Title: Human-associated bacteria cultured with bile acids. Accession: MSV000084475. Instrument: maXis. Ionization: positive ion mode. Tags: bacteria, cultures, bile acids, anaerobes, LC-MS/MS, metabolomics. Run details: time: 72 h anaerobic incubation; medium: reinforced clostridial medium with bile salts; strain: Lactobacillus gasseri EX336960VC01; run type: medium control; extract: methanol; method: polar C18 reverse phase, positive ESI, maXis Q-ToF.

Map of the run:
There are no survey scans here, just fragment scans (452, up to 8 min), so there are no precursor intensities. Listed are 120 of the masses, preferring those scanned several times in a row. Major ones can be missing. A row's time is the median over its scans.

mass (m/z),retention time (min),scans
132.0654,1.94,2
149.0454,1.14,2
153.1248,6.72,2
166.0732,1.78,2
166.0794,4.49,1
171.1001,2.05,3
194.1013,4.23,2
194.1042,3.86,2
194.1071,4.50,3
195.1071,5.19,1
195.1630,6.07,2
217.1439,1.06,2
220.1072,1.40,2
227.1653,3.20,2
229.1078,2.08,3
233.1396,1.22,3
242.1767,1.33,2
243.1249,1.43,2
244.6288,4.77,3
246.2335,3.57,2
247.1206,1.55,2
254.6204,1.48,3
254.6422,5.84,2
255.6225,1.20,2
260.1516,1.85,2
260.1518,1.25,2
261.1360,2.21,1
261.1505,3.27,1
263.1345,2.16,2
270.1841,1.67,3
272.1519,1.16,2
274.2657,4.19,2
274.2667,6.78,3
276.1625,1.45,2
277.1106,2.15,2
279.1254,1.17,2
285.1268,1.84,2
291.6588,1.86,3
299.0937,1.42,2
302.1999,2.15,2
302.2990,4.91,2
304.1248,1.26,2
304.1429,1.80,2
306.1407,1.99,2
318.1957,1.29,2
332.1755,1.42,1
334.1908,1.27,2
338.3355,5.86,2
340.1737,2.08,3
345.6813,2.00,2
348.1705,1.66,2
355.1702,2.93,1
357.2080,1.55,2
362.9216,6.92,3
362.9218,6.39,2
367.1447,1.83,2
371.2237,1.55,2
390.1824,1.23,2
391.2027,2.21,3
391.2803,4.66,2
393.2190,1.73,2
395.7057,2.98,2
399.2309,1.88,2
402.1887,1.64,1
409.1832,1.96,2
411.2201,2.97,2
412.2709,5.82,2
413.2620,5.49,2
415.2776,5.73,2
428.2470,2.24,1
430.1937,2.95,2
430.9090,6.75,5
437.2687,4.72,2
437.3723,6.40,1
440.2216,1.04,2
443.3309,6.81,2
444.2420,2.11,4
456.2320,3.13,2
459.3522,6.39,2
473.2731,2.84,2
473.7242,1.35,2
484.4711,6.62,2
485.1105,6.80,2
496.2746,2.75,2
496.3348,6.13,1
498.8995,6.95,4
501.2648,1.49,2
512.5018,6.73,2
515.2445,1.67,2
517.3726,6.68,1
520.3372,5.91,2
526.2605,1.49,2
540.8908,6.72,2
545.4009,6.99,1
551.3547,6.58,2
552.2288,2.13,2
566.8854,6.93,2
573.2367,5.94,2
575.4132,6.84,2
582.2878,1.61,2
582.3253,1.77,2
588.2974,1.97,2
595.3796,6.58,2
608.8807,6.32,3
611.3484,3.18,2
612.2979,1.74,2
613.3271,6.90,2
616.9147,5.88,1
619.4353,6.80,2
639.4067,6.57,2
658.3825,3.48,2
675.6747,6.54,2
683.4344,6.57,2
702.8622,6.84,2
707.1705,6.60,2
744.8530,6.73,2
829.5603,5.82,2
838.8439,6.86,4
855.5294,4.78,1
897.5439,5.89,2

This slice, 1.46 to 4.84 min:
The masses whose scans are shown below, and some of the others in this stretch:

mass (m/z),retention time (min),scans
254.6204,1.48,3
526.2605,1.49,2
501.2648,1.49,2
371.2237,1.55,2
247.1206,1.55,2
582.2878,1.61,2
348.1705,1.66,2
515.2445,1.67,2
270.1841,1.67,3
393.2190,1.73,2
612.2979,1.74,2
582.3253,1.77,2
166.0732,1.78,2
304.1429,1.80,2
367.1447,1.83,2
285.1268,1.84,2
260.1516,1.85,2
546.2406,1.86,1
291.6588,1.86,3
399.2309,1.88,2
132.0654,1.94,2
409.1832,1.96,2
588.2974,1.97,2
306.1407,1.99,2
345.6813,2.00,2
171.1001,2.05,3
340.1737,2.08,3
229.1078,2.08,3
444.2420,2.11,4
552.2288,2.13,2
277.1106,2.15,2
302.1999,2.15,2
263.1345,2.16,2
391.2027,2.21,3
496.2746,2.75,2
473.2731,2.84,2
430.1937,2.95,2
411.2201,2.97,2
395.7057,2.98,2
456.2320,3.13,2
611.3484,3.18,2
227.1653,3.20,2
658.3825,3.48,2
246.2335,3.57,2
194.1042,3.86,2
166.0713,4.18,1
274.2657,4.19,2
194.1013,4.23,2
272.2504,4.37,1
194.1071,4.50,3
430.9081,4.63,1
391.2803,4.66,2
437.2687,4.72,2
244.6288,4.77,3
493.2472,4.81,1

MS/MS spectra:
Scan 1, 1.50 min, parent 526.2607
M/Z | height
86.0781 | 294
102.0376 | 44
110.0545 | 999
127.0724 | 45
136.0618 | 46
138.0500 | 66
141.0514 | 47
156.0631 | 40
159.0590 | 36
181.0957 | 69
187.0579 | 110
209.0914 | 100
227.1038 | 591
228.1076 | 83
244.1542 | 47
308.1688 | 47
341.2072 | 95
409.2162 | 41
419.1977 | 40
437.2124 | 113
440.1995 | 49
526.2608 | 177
Ion formula probably C22H36N7O8+. A better scan would help confirm this.

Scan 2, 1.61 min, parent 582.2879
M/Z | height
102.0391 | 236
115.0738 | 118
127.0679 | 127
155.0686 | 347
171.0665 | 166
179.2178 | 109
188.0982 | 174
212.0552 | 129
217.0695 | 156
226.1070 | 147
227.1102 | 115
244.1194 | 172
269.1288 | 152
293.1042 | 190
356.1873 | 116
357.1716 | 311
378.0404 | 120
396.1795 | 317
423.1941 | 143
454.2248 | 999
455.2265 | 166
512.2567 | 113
Ion formula probably C25H40N7O9+. A better scan would help confirm this.
Annotated peaks: 171.0665 = C9H7N4+ | 212.0552 = C9H10NO5+ | 226.1070 = C11H16NO4+ | 244.1194 = C12H14N5O+ | 269.1288 = C16H17N2O2+ | 423.1941 = C15H29N5O9+• | 454.2248 = C15H32N7O9+ (C10H8 lost) | 512.2567 = C22H36N6O8+•

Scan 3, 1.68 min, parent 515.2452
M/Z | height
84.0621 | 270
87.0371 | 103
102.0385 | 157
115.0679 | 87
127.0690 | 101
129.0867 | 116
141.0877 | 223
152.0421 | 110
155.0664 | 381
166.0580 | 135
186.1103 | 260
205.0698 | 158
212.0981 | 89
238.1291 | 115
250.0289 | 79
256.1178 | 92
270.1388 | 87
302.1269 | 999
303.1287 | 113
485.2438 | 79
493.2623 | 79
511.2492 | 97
C21H35N6O9+; most likely C21H34N6O9 as [M+H]+. No structure assigned. A better scan would help confirm this.
Possible structures for C21H34N6O9 [M+H]+ (probability): CC(C)C(NC(=O)C(N)CC(N)=O)C(=O)N1CCCC1C(=O)NCC(=O)NC(CCC(=O)O)C(=O)O (in silico) 11% | something else 89%
Annotated peaks: 155.0664 = C3H11N2O5+ | 205.0698 = C8H13O6+ | 302.1269 = C16H18N2O4+•

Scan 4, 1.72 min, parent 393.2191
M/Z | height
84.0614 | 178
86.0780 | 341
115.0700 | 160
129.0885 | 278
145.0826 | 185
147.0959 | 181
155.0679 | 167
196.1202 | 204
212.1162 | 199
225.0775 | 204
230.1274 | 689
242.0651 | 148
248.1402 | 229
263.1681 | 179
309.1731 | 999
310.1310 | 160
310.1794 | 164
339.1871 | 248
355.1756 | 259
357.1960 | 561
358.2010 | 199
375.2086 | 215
Losses from the precursor: H2O to 375.2086, 3 H2O to 339.1871.

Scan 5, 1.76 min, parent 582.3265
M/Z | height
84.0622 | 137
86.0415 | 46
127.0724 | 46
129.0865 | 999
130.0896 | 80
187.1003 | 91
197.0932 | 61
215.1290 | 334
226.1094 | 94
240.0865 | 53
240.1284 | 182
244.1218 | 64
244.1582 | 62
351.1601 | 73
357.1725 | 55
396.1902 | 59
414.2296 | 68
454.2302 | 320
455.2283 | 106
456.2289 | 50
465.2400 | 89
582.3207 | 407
Ion formula probably C26H44N7O8+. A better scan would help confirm this.

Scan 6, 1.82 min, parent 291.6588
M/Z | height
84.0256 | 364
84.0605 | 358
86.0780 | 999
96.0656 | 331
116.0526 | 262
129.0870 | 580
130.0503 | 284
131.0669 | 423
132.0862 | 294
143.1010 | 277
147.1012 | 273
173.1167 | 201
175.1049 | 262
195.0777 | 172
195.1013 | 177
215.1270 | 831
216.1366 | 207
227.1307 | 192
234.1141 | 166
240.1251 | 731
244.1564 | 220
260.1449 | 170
No annotation.

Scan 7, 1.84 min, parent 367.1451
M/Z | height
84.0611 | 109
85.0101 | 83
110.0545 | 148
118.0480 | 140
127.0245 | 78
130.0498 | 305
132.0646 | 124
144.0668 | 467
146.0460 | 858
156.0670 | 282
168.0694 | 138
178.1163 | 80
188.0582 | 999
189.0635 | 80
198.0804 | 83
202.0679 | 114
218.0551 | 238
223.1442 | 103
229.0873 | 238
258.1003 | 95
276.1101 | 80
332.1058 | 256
Small ions: 132.0646 C5H10NO3+, 130.0498 C5H8NO3+.

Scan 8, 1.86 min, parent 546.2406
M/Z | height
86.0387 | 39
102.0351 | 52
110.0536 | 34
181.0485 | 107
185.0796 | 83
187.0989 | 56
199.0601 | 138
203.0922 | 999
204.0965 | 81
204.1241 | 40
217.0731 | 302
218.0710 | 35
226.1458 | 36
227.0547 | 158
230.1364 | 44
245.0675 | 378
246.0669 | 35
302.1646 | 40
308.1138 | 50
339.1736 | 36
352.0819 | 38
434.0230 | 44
C22H36N5O11+; most likely C22H35N5O11 as [M+H]+. No structure assigned. A better scan would help confirm this.
Possible structures for C22H35N5O11 [M+H]+ (probability): CC(C)C(NC(=O)C(CCC(=O)O)NC(=O)C(N)CC(=O)O)C(=O)N1CCCC1C(=O)NC(CO)C(=O)O (in silico) 9% | CC(C)C(NC(=O)C(CC(=O)O)NC(=O)C(N)CCC(=O)O)C(=O)N1CCCC1C(=O)NC(CO)C(=O)O (in silico) 3% | something else 88%
Annotated peaks: 199.0601 = C9H11O5+ | 227.0547 = C10H11O6+ | 245.0675 = C11H9N4O3+ | 302.1646 = C20H20N3+ | 308.1138 = C15H18NO6+

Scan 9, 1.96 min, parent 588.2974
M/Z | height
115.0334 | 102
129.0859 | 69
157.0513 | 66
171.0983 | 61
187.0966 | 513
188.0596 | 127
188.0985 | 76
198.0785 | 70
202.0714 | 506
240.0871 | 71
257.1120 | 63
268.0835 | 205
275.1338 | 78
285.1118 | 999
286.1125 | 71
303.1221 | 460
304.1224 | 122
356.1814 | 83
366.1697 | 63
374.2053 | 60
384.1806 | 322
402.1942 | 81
C24H42N7O10+; most likely C24H41N7O10 as [M+H]+. No structure assigned. A better scan would help confirm this.
Annotated peaks: 157.0513 = C8H5N4+ | 187.0966 = C9H15O4+ | 268.0835 = C13H10N5O2+ | 303.1221 = C17H19O5+ | 356.1814 = C16H26N3O6+ | 402.1942 = C11H28N7O9+ (C13H14O lost)

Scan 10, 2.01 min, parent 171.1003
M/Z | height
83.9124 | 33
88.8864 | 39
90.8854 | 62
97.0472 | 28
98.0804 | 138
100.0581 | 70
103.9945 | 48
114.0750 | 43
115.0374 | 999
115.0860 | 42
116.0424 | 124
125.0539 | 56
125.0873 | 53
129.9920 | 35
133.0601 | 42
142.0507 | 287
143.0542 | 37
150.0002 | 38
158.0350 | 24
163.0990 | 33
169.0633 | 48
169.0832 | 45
Ion formula probably C7H16NaO3+.
Possible structures for C7H16O3 [M+Na]+ (probability): 3-[(2-methylpropan-2-yl)oxy]propane-1,2-diol, CC(C)(C)OCC(O)CO 29% | 2-[(2-methylpropan-2-yl)oxy]propane-1,3-diol, CC(C)(C)OC(CO)CO 6% | something else 65%
Annotated peaks: 115.0374 = C3H8NaO3+ (C4H8 lost)

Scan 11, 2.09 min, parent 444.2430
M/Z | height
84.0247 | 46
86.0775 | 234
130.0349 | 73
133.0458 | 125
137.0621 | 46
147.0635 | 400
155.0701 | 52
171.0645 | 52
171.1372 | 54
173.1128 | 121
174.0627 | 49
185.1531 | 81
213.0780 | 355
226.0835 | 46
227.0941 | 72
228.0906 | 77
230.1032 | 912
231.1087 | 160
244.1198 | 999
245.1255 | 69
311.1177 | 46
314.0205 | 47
Ion formula probably C19H34N5O7+. A better scan would help confirm this.
Annotated peaks: 155.0701 = C8H11O3+ | 171.0645 = C8H11O4+ | 171.1372 = C10H19O2+ | 185.1531 = C11H21O2+ | 213.0780 = C11H9N4O+ | 244.1198 = C12H14N5O+

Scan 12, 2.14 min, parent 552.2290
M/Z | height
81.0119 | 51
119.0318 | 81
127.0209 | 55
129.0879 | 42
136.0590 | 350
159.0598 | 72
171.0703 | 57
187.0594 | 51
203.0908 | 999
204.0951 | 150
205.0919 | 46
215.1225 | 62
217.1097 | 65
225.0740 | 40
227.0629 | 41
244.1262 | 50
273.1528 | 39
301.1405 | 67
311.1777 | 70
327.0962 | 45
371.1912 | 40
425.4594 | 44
C24H34N5O10+; most likely C24H33N5O10 as [M+H]+. No structure assigned. Likely class: Polypeptides. A better scan would help confirm this.
Possible structures for C24H33N5O10 [M+H]+ (probability): CC(NC(=O)C(N)CC(=O)O)C(=O)NC(Cc1ccc(O)cc1)C(=O)N1CCCC1C(=O)NC(CO)C(=O)O 44% | something else 56%
Annotated peaks: 187.0594 = C8H11O5+ | 203.0908 = C9H15O5+ | 205.0919 = C6H13N4O4+ | 227.0629 = C4H11N4O7+ | 244.1262 = C5H18N5O6+ | 301.1405 = C13H21N2O6+

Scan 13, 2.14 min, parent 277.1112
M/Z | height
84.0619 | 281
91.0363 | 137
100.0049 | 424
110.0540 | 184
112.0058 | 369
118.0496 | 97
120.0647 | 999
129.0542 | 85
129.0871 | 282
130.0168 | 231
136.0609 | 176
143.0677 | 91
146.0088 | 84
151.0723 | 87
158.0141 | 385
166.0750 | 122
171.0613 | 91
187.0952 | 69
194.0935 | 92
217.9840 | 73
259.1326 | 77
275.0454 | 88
Small ions: 120.0647 C4H10NO3+, 118.0496 C4H8NO3+.

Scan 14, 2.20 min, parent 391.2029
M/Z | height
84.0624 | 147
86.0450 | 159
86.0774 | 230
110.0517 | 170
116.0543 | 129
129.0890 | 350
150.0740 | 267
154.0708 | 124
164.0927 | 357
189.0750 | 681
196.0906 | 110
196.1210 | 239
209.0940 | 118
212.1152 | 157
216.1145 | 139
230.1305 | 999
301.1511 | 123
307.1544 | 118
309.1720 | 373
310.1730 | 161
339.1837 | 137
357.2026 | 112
Unassigned.

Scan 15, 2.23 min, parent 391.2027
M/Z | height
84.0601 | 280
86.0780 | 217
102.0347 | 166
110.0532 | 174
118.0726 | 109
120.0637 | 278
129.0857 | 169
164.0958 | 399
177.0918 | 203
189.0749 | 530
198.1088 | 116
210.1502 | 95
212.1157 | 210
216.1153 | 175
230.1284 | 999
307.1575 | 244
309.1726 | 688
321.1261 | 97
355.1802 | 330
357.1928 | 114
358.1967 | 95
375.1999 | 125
Losses from the precursor: 2 H2O to 355.1802. Small ions: 102.0347 C7H4N+.

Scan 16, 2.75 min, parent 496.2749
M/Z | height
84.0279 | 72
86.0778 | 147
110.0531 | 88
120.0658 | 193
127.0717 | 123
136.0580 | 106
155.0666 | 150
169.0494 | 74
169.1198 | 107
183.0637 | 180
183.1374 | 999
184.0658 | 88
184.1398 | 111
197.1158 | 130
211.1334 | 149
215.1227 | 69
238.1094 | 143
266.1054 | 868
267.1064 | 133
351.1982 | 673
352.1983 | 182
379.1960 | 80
Ion formula probably C23H38N5O7+. A better scan would help confirm this.
Annotated peaks: 120.0658 = C4H10NO3+ | 155.0666 = C3H11N2O5+ | 169.0494 = C8H9O4+ | 183.0637 = C7H9N3O3+• | 183.1374 = C11H19O2+ | 197.1158 = C9H15N3O2+• | 211.1334 = C12H19O3+ | 238.1094 = C13H12N5+ | 266.1054 = C16H14N2O2+• | 352.1983 = C16H26N5O4+ (C7H12O3 lost) | 379.1960 = C18H27N4O5+ (C5H11NO2 lost)

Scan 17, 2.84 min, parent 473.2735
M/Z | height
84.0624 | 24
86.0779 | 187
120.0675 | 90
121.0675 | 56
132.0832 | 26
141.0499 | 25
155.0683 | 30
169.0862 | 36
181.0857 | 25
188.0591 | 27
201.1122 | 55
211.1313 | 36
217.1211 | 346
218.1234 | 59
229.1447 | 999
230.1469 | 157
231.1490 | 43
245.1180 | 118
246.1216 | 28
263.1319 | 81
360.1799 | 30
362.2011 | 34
Ion formula probably C25H37N4O5+. A better scan would help confirm this.
Possible structures for C25H36N4O5 [M+H]+ (probability): CCC(C)C(NC(=O)C1CCCN1C(=O)C(Cc1ccccc1)NC(=O)C1CCCN1)C(=O)O (in silico) 10% | something else 90%
Annotated peaks: 201.1122 = C10H17O4+ | 245.1180 = C15H17O3+

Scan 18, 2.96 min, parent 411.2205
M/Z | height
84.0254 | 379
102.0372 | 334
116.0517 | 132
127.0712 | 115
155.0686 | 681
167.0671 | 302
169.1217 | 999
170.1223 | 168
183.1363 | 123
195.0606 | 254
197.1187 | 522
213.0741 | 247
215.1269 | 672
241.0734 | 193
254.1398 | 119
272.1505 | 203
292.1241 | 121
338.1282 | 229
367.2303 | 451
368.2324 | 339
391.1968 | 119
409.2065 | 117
C23H28FN4O2+; most likely C23H27FN4O2 as [M+H]+. No structure assigned. A better scan would help confirm this.
Possible structures for C23H27FN4O2 [M+H]+ (probability): Famitinib, CCN(CC)CCN1CCc2[nH]c(C=C3C(=O)Nc4ccc(F)cc43)c(C)c2C1=O 37% | something else 63%
Annotated peaks: 155.0686 = C6H9N3O2+• | 169.1217 = C10H17O2+ | 195.0606 = C14H8F+ | 197.1187 = C9H14FN4+ | 241.0734 = C12H9N4O2+ (C11H19F lost) | 272.1505 = C16H20N2O2+• | 292.1241 = C18H15FN3+ (C5H13NO2 lost) | 338.1282 = C19H17FN3O2+ (C4H11N lost) | 367.2303 = C22H28FN4+ (CO2 lost)

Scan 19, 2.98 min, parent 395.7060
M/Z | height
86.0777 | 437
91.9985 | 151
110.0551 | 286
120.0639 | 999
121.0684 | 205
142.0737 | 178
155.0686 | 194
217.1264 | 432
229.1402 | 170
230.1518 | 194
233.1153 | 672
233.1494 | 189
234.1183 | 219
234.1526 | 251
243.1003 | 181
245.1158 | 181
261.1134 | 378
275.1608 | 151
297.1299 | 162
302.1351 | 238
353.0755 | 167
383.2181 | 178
No annotation.

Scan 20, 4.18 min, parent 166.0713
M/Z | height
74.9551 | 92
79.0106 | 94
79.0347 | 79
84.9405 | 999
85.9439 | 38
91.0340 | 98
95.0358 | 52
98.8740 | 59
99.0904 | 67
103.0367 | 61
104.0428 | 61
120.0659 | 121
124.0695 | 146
Losses from the precursor: CH2O2 to 120.0659. Small ions: 120.0659 C4H10NO3+.

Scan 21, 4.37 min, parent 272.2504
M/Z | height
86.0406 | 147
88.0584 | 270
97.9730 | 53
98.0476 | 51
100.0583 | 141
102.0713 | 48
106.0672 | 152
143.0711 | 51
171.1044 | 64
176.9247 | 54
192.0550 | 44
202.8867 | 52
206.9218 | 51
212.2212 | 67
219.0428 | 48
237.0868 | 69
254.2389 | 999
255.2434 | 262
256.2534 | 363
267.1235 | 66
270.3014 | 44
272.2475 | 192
Losses from the precursor: H2O to 254.2389.

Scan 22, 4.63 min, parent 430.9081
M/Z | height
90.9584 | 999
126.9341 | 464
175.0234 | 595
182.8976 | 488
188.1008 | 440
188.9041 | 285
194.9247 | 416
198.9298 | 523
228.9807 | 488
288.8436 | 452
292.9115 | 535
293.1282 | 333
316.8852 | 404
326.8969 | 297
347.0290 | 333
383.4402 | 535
Reads as inorganic or metal-containing ion.

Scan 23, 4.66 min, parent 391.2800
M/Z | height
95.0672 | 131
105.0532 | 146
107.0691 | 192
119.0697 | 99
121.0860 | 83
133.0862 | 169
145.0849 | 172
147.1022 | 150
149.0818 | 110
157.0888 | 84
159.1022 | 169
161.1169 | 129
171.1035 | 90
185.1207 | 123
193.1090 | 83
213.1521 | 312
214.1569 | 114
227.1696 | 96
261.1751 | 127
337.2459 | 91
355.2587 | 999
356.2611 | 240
Losses from the precursor: 2 H2O to 355.2587. Small ions: 159.1022 C8H15O3+, 147.1022 C7H15O3+, 133.0862 C6H13O3+, 121.0860 C5H13O3+, 119.0697 C5H11O3+. Tentative formulas, best first: C19H39N2O6+ 0.14.

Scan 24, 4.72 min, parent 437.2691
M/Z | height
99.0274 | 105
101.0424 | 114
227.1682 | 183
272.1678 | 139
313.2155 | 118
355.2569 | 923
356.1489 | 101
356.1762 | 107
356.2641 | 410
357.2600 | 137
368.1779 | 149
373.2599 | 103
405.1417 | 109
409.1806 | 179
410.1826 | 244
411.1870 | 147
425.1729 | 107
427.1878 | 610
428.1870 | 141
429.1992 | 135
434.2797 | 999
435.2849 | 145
Not annotated.

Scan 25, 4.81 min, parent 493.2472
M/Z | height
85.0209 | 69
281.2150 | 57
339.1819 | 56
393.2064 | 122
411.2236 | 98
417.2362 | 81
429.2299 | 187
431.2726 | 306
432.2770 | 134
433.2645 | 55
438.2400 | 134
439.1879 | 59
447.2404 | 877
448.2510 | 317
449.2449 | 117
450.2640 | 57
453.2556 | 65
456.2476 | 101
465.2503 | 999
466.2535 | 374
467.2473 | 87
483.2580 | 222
Ion formula probably C27H33N4O5+. A better scan would help confirm this.
Annotated peaks: 339.1819 = C19H23N4O2+ (C8H10O3 lost) | 429.2299 = C26H29N4O2+ (CH2O2 + H2O lost) | 438.2400 = C25H32N3O4+ (C2HNO lost) | 447.2404 = C26H31N4O3+ (CH2O2 lost) | 465.2503 = C26H33N4O4+ (CO lost)

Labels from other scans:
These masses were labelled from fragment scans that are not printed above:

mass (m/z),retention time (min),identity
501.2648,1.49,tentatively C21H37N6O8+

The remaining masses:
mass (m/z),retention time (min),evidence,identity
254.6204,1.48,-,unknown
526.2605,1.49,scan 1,tentatively C22H36N7O8+
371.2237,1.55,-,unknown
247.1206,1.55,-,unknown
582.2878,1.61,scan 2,tentatively C25H40N7O9+
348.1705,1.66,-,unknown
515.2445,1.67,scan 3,probably C21H34N6O9 [M+H]+
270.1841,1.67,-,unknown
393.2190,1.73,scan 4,unknown
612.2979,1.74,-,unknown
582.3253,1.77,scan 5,tentatively C26H44N7O8+
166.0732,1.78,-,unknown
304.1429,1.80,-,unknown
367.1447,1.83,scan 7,unknown
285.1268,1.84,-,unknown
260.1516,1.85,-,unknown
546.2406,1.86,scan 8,probably C22H35N5O11 [M+H]+
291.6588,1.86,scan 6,unknown
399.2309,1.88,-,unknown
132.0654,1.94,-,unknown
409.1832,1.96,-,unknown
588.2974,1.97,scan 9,probably C24H41N7O10 [M+H]+
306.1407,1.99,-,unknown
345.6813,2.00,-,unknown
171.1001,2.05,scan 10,tentatively C7H16NaO3+
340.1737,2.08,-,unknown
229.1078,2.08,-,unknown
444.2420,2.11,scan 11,tentatively C19H34N5O7+
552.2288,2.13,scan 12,probably C24H33N5O10 [M+H]+
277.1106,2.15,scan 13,unknown
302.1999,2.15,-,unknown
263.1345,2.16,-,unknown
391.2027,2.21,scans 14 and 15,unknown
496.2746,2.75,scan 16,tentatively C23H38N5O7+
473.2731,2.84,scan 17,tentatively C25H37N4O5+
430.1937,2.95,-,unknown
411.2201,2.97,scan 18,probably C23H27FN4O2 [M+H]+
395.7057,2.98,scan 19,unknown
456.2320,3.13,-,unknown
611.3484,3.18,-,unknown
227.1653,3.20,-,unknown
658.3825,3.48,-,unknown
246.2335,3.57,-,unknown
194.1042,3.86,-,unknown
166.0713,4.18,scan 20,unknown
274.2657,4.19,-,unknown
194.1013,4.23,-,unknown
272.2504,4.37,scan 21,unknown
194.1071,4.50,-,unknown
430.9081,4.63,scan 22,probably an inorganic or metal-containing ion
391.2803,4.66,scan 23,unknown
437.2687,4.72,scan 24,unknown
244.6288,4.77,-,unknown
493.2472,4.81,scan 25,tentatively C27H33N4O5+